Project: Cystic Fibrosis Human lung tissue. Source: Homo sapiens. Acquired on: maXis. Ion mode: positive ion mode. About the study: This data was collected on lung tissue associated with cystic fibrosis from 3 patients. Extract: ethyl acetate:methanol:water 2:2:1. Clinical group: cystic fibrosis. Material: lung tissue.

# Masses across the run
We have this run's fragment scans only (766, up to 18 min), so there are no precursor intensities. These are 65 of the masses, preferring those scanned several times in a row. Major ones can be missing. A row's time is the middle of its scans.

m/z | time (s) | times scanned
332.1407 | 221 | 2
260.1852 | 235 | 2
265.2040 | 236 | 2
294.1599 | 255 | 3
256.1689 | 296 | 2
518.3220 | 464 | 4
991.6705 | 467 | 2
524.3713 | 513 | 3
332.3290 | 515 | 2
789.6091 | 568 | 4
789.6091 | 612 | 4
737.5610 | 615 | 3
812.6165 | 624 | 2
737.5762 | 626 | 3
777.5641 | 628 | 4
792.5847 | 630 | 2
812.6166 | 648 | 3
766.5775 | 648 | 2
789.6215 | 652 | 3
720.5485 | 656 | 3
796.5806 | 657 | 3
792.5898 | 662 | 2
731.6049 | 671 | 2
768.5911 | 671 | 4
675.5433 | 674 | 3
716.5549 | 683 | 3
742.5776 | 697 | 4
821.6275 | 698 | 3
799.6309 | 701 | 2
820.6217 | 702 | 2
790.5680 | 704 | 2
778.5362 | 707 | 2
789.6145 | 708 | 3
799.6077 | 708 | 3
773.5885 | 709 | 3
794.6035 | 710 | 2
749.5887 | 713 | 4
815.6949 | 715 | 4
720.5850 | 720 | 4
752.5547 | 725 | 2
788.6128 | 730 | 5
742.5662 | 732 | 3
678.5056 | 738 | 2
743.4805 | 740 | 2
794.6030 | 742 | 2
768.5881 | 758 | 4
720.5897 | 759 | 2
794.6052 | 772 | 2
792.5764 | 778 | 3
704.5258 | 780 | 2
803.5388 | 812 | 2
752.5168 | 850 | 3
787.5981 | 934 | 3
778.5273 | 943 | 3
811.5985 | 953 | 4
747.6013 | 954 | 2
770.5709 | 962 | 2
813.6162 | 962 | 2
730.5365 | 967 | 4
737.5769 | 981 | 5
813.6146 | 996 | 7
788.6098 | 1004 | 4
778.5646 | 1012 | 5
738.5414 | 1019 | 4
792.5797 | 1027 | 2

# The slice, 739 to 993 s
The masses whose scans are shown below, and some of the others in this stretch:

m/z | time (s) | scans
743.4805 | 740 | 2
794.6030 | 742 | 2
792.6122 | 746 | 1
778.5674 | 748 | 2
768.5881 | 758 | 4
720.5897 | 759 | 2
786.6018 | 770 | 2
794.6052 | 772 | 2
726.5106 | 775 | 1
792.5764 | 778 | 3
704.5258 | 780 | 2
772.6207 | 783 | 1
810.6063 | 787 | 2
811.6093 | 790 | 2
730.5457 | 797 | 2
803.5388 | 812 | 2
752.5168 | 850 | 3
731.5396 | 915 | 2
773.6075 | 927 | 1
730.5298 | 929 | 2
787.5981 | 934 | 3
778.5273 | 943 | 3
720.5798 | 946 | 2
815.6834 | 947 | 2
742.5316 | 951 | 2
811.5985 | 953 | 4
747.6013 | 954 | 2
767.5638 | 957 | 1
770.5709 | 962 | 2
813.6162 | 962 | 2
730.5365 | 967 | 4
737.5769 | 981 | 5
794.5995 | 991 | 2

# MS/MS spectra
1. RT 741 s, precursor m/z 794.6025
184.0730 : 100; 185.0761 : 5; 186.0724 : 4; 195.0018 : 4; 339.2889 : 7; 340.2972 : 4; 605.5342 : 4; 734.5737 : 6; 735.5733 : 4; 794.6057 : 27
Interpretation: Composition C44H86NNaO7P+; not identified further. Estimated probability 0.97. Likely class: Glycerophospholipids. Another ion of the same compound would help confirm this.
Peaks: 794.6057 precursor | 195.0018 C3H9NaO6P+

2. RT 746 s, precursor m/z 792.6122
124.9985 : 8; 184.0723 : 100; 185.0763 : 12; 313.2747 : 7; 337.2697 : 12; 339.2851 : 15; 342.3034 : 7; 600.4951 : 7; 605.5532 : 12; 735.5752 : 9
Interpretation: Tentatively the lipid PS O-37:0 (C43H86NO9P, [M+H]+). Estimated probability 0.57.
Peaks: 605.5532 C39H73O4+ | 342.3034 C20H40NO3+ | 313.2747 C19H37O3+

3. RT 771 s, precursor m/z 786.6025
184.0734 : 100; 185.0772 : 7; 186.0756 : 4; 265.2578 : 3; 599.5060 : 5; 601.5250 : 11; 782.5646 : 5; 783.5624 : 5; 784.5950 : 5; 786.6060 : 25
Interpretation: Composition C44H85NO8P+; not identified further. Estimated probability 1.00. Likely class: Glycerophospholipids.
Peaks: 786.6060 precursor | 601.5250 C39H69O4+

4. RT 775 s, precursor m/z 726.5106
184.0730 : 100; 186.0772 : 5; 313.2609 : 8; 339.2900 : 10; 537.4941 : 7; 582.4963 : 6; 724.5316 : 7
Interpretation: Ion formula probably C38H74NNaO8P+. Another ion of the same compound would help confirm this. Estimated probability 0.76.

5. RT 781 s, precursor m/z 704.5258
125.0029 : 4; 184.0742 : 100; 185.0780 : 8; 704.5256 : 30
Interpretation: [M+H]+ of PC 30:1, C38H74NO8P (rule-based lipid annotation).

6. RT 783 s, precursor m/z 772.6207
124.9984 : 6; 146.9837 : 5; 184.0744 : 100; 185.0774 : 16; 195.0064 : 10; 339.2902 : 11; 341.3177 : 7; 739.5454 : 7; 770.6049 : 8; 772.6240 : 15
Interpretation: Likely formula C44H86NO7P ([M+H]+, ion C44H87NO7P+). Estimated probability 0.99. Likely class: Glycerophospholipids.
Peaks: 772.6240 precursor | 341.3177 C25H41+ | 339.2902 C21H39O3+ | 146.9837 C4H4O4P+

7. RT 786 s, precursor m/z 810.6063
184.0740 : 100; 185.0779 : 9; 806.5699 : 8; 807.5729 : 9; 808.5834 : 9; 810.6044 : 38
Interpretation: Likely formula C46H84NO8P ([M+H]+, ion C46H85NO8P+). Estimated probability 0.98. Likely class: Glycerophospholipids.

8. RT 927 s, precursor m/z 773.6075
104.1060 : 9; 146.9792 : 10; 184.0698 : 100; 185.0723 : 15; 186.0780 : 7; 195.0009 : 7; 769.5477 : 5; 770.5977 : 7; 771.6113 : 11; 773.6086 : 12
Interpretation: Ion formula probably C43H86N2O7P+.

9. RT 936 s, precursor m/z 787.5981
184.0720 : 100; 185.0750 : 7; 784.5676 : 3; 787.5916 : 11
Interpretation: Ion formula probably C44H85NO8P+. The selected precursor is its M+1 isotope peak. Estimated probability 0.68.

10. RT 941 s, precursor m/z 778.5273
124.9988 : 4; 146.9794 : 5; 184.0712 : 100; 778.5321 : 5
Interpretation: Composition C44H77NO8P+; not identified further. Estimated probability 1.00. Likely class: Glycerophospholipids.

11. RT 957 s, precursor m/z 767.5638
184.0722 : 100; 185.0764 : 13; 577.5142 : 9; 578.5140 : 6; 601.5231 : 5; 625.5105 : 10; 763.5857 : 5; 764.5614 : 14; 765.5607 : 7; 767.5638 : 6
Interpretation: Tentatively the lipid SM 38:5;O3 (C43H79N2O7P, [M+H]+). Estimated probability 0.65.
Peaks: 578.5140 C36H68NO4+

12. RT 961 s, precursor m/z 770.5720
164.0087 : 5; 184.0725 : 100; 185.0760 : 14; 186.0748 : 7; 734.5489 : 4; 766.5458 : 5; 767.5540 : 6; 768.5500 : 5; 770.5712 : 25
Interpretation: Composition C43H81NO8P+; not identified further. Estimated probability 1.00. Likely class: Glycerophospholipids.

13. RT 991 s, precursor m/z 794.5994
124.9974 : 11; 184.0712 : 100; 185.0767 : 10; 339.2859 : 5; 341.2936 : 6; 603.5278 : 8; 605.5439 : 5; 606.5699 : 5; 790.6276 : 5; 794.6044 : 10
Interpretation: Composition C46H85NO7P+; not identified further. Estimated probability 0.99. Likely class: Glycerophospholipids.

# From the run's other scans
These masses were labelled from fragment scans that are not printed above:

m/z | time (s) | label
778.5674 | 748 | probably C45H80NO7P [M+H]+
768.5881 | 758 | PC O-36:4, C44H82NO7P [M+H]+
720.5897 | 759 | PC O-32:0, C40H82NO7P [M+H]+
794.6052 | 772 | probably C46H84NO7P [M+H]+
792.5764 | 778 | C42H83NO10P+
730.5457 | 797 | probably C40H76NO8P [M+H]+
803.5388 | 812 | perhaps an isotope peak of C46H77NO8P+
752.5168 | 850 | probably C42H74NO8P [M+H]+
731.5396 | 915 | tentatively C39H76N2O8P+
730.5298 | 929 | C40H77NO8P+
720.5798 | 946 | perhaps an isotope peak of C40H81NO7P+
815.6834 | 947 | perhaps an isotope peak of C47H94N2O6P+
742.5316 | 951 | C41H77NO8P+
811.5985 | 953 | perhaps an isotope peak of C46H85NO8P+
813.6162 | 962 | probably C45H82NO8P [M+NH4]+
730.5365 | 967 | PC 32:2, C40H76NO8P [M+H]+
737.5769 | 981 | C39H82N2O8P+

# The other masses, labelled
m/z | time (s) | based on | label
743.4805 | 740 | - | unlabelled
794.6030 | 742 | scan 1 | probably C44H86NNaO7P+
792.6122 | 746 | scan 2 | tentatively PS O-37:0, C43H86NO9P [M+H]+
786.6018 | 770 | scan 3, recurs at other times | C44H85NO8P+ (perhaps background, or a peak's tail)
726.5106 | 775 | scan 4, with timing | probably [M+Na]+ of the molecule that gives 704.5258 (PC 30:1)
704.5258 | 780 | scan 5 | PC 30:1, C38H74NO8P [M+H]+
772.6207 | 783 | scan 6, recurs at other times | probably C44H86NO7P [M+H]+ (perhaps background, or a peak's tail)
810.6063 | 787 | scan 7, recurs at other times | probably C46H84NO8P [M+H]+ (perhaps background, or a peak's tail)
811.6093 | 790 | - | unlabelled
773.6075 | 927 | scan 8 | tentatively C43H86N2O7P+
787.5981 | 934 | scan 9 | perhaps an isotope peak of C44H85NO8P+
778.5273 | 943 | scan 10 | C44H77NO8P+
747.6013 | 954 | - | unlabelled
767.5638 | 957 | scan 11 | tentatively SM 38:5;O3, C43H79N2O7P [M+H]+
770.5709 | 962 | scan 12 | C43H81NO8P+
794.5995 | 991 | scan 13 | C46H85NO7P+

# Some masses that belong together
- At 780 s, 2 masses probably come from one molecule, PC 30:1 (C38H74NO8P): 704.5258 [M+H]+ and 726.5106 [M+Na]+.